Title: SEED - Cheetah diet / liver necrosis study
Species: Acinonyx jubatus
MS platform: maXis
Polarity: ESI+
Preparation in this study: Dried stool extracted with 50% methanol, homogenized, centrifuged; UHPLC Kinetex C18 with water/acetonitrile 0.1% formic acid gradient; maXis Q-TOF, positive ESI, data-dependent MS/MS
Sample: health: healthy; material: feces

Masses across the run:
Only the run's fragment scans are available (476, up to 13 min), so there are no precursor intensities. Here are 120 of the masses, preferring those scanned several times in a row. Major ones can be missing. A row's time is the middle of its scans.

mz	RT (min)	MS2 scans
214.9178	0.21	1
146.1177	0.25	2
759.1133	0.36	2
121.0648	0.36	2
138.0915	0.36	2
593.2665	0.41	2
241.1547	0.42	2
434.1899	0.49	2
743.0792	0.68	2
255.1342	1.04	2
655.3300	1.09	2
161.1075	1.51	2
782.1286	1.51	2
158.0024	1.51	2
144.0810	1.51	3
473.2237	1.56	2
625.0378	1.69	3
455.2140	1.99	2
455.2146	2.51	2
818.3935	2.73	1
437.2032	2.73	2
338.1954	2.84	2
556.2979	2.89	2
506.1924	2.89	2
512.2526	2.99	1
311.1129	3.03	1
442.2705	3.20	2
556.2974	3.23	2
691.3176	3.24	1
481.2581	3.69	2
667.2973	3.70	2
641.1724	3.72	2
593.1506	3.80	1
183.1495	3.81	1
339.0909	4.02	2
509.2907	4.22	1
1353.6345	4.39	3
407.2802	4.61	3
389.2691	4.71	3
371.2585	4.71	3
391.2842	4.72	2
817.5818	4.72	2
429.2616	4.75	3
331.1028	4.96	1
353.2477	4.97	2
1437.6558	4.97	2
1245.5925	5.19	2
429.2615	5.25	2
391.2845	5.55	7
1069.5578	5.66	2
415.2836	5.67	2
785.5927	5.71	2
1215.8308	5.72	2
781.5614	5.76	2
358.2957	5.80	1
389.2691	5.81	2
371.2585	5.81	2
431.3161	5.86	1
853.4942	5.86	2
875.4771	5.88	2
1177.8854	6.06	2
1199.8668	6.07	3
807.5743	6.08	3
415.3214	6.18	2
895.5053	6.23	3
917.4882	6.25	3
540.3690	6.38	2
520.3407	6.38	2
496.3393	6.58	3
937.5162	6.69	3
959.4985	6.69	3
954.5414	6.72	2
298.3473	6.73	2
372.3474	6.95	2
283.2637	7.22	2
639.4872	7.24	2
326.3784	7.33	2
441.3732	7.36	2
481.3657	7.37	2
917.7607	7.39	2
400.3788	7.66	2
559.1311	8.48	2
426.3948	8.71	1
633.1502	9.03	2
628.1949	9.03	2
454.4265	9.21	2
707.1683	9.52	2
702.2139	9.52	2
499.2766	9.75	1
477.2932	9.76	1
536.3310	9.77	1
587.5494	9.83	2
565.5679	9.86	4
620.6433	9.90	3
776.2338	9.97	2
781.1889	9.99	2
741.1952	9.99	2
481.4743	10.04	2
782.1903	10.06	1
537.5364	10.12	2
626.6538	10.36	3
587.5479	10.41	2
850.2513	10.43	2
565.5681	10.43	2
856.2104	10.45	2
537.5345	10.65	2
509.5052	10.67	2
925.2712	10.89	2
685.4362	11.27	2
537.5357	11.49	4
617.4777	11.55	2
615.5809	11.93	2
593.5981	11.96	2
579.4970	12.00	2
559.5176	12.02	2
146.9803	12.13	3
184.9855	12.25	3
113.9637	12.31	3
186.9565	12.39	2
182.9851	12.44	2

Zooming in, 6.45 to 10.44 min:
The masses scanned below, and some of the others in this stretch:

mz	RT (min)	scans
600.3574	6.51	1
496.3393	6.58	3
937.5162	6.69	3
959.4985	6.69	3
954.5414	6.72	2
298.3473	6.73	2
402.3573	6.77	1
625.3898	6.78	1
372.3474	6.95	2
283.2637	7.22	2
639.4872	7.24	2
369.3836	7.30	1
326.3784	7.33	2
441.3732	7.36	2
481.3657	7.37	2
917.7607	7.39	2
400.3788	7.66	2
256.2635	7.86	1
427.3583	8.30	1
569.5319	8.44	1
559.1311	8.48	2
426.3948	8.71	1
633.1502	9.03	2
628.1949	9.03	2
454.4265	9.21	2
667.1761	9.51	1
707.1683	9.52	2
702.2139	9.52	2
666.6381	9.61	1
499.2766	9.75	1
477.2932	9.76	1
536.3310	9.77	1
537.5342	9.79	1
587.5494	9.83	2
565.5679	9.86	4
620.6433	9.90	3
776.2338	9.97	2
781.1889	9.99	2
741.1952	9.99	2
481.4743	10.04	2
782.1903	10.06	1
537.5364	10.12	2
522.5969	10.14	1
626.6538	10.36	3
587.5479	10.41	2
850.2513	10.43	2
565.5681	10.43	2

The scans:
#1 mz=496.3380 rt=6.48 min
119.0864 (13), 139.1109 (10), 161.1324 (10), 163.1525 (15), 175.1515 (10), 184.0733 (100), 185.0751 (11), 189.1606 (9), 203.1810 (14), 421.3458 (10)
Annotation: The ion is C24H51NO7P+. This scan alone may not settle the call.
Annotated peaks:
- m/z 119.0864 C9H11+
- m/z 161.1324 C12H17+
- m/z 184.0733 C5H15NO4P+
- m/z 421.3458 C23H50O4P+ (CHNO3 lost)

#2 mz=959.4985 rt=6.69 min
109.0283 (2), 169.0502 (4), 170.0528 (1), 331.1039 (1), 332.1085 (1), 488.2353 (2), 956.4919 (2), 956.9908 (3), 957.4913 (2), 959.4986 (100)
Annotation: Ion C49H76NaO17+, likely [M+Na]+ of C49H76O17; structure open. This ion alone may not settle the call.
Annotated peaks:
- m/z 109.0283 C6H5O2+
- m/z 169.0502 C8H9O4+
- m/z 331.1039 C14H19O9+
- m/z 488.2353 C34H32O3+•

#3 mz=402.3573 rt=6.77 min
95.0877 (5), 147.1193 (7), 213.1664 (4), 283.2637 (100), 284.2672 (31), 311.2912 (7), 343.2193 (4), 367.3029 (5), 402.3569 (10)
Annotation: The ion is C23H48NO4+. This scan alone may not settle the call.
Annotated peaks:
- m/z 283.2637 C18H35O2+
- m/z 402.3569 precursor

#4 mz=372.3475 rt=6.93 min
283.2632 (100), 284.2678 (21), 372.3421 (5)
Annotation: [M]+ of C22H46NO3; probably 2-hexadecanoyloxyethyl-(2-hydroxyethyl)-dimethylazanium, CCCCCCCCCCCCCCCC(=O)OCC[N+](C)(C)CCO or a near isomer.
Annotated peaks:
- m/z 283.2632 C18H35O2+ (C4H11NO lost)

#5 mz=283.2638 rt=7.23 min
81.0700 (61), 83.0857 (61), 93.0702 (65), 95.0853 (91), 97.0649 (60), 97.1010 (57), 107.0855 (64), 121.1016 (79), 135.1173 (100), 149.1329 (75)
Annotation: Ion C18H35O2+, likely [M+H]+ of C18H34O2; structure open.
Annotated peaks:
- m/z 81.0700 C6H9+
- m/z 83.0857 C6H11+
- m/z 93.0702 C7H9+
- m/z 95.0853 C7H11+
- m/z 97.0649 C6H9O+
- m/z 97.1010 C7H13+
- m/z 107.0855 C8H11+
- m/z 121.1016 C9H13+
- m/z 135.1173 C10H15+
- m/z 149.1329 C11H17+

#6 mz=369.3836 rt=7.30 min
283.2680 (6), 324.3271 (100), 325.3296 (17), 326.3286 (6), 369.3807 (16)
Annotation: [M+H]+ of C23H48N2O; probably Stearamidopropyl dimethylamine, CCCCCCCCCCCCCCCCCC(=O)NCCCN(C)C or a near isomer.
Annotated peaks:
- m/z 324.3271 C21H42NO+ (C2H7N lost)
- m/z 369.3807 precursor

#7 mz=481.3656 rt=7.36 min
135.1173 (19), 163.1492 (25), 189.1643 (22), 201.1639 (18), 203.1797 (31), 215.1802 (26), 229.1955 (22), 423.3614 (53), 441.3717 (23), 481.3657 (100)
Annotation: Ion C30H50NaO3+, likely [M+Na]+ of C30H50O3; structure open.
Annotated peaks:
- m/z 135.1173 C10H15+
- m/z 163.1492 C12H19+
- m/z 189.1643 C14H21+
- m/z 201.1639 C15H21+
- m/z 203.1797 C15H23+
- m/z 215.1802 C16H23+
- m/z 229.1955 C17H25+
- m/z 481.3657 precursor

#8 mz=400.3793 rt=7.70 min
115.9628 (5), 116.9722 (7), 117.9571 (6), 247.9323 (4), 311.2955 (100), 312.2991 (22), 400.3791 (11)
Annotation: Tentative composition C24H50NO3+.
Ranked candidates for C24H50NO3 [M]+:
- 42% 2-hydroxyethyl-dimethyl-(2-octadecanoyloxyethyl)azanium, CCCCCCCCCCCCCCCCCC(=O)OCC[N+](C)(C)CCO
- 58% none of these
Annotated peaks:
- m/z 311.2955 C20H39O2+ (C4H11NO lost)
- m/z 400.3791 precursor

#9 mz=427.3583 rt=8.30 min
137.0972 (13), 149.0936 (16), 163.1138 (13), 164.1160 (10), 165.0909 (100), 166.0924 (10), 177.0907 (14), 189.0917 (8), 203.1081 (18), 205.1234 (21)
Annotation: Ion C29H47O2+, likely [M+H]+ of C29H46O2; structure open. This scan alone may not settle the call.
Annotated peaks:
- m/z 137.0972 C9H13O+
- m/z 165.0909 C10H13O2+
- m/z 177.0907 C11H13O2+
- m/z 189.0917 C12H13O2+
- m/z 205.1234 C13H17O2+

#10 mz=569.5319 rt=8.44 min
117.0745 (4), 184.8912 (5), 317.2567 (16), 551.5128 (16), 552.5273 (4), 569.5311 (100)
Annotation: Tentative composition C39H69O2+. This scan alone may not settle the call.

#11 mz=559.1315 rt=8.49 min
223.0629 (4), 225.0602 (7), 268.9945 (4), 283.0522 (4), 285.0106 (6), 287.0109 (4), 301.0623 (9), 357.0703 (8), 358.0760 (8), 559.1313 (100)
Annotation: Likely siloxane background ion. This scan alone may not settle the call.

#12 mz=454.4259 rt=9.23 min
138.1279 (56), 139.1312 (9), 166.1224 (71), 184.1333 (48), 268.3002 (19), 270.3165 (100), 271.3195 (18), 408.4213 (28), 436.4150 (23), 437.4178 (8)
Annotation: [M+H]+ of C28H55NO3; a weak lead is 10-(octadecylamino)-10-oxodecanoic acid, CCCCCCCCCCCCCCCCCCNC(=O)CCCCCCCCC(=O)O or something close to it.
Annotated peaks:
- m/z 138.1279 C9H16N+
- m/z 166.1224 C10H16NO+
- m/z 184.1333 C10H18NO2+
- m/z 268.3002 C18H38N+
- m/z 270.3165 C18H40N+
- m/z 408.4213 C27H54NO+ (CH2O2 lost)
- m/z 436.4150 C28H54NO2+ (H2O lost)

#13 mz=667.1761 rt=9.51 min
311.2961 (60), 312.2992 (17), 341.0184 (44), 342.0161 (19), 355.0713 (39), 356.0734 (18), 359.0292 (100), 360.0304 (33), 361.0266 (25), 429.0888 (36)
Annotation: Likely siloxane background ion.

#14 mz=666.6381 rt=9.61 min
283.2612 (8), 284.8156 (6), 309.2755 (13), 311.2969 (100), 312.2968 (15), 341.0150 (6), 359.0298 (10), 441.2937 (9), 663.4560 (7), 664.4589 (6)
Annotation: Likely siloxane background ion. This scan alone may not settle the call.

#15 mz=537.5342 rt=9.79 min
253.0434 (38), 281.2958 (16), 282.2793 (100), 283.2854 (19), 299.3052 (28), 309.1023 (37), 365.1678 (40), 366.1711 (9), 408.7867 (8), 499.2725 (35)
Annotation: [M+H]+ of C34H68N2O2; probably N-[2-(hexadecanoylamino)ethyl]hexadecanamide, CCCCCCCCCCCCCCCC(=O)NCCNC(=O)CCCCCCCCCCCCCCC or a near isomer.

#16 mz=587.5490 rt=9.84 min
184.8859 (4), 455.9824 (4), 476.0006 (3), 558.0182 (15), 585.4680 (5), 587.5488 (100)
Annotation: The ion is C36H72N2NaO2+. This ion alone may not settle the call.

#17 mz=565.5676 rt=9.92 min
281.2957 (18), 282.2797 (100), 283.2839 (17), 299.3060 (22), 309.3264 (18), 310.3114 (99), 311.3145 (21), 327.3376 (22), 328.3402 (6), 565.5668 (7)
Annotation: [M+H]+ of C36H72N2O2; probably N-[2-(hexadecanoylamino)ethyl]octadecanamide, CCCCCCCCCCCCCCCCCC(=O)NCCNC(=O)CCCCCCCCCCCCCCC or a near isomer.
Annotated peaks:
- m/z 281.2957 C18H37N2+
- m/z 282.2797 C18H36NO+
- m/z 299.3060 C18H39N2O+
- m/z 309.3264 C20H41N2+
- m/z 310.3114 C20H40NO+
- m/z 327.3376 C20H43N2O+
- m/z 565.5668 precursor

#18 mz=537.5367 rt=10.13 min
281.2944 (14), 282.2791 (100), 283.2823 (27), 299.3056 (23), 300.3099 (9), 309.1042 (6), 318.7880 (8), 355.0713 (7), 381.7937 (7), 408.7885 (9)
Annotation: [M+H]+ of C34H68N2O2; a weak lead is N-[2-(hexadecanoylamino)ethyl]hexadecanamide, CCCCCCCCCCCCCCCC(=O)NCCNC(=O)CCCCCCCCCCCCCCC or something close to it. Class: Fatty Acyls.
Annotated peaks:
- m/z 281.2944 C18H37N2+
- m/z 282.2791 C18H36NO+
- m/z 299.3056 C18H39N2O+

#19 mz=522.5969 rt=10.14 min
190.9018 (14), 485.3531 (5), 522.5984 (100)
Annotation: The ion is C36H76N+. This scan alone may not settle the call.

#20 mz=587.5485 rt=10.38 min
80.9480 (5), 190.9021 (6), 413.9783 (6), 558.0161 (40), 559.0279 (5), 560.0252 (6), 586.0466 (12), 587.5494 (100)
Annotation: Likely inorganic or metal-containing ion. This scan alone may not settle the call.

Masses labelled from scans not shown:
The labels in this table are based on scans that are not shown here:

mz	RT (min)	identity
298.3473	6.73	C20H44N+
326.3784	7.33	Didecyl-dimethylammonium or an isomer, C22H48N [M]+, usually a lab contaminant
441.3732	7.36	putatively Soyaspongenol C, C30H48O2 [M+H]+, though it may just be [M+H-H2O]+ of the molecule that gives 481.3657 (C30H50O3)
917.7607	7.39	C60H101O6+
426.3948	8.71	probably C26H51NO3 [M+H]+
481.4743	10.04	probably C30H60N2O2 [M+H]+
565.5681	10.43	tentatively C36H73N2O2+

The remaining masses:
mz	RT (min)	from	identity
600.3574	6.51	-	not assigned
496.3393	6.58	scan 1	probably C24H51NO7P+
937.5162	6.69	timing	probably [M+H]+ of the molecule that gives 959.4985 (C49H76O17)
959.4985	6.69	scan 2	probably C49H76O17 [M+Na]+
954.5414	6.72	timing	probably [M+NH4]+ of the molecule that gives 959.4985 (C49H76O17)
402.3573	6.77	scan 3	probably C23H48NO4+
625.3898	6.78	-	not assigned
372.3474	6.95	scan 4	likely 2-hexadecanoyloxyethyl-(2-hydroxyethyl)-dimethylazanium or an isomer, C22H46NO3 [M]+
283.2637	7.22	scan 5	probably C18H34O2 [M+H]+
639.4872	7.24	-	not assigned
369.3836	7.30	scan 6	likely Stearamidopropyl dimethylamine or an isomer, C23H48N2O [M+H]+, usually a lab contaminant
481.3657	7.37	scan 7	probably C30H50O3 [M+Na]+
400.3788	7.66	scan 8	tentatively C24H50NO3+
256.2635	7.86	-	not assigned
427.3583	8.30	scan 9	probably C29H46O2 [M+H]+
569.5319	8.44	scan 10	tentatively C39H69O2+
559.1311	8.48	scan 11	probably a siloxane background ion
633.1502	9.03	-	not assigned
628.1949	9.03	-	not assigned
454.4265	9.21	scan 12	tentatively 10-(octadecylamino)-10-oxodecanoic acid or an isomer, C28H55NO3 [M+H]+, usually a lab contaminant
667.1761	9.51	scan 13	probably a siloxane background ion
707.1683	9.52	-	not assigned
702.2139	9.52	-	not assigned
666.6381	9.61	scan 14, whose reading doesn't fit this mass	not assigned
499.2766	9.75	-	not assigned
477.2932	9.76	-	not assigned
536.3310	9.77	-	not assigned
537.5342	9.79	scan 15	likely N-[2-(hexadecanoylamino)ethyl]hexadecanamide or an isomer, C34H68N2O2 [M+H]+, usually a lab contaminant
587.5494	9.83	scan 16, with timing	probably [M+Na]+ of the molecule that gives 565.5679 (likely N-[2-(hexadecanoylamino)ethyl]octadecanamide or an isomer), usually a lab contaminant
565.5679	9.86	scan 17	likely N-[2-(hexadecanoylamino)ethyl]octadecanamide or an isomer, C36H72N2O2 [M+H]+, usually a lab contaminant
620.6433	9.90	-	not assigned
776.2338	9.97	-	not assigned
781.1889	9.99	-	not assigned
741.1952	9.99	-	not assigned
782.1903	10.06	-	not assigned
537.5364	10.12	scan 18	tentatively N-[2-(hexadecanoylamino)ethyl]hexadecanamide or an isomer, C34H68N2O2 [M+H]+, usually a lab contaminant
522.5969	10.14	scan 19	probably C36H76N+
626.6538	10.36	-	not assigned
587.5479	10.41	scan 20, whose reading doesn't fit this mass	not assigned
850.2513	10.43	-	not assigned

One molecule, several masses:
- At 6.69 min, 3 masses probably come from one molecule, C49H76O17: 959.4985 [M+Na]+, 937.5162 [M+H]+ and 954.5414 [M+NH4]+.
- At 9.86 min, 2 masses probably come from one molecule, likely N-[2-(hexadecanoylamino)ethyl]octadecanamide or an isomer (C36H72N2O2), usually a lab contaminant: 565.5679 [M+H]+ and 587.5494 [M+Na]+.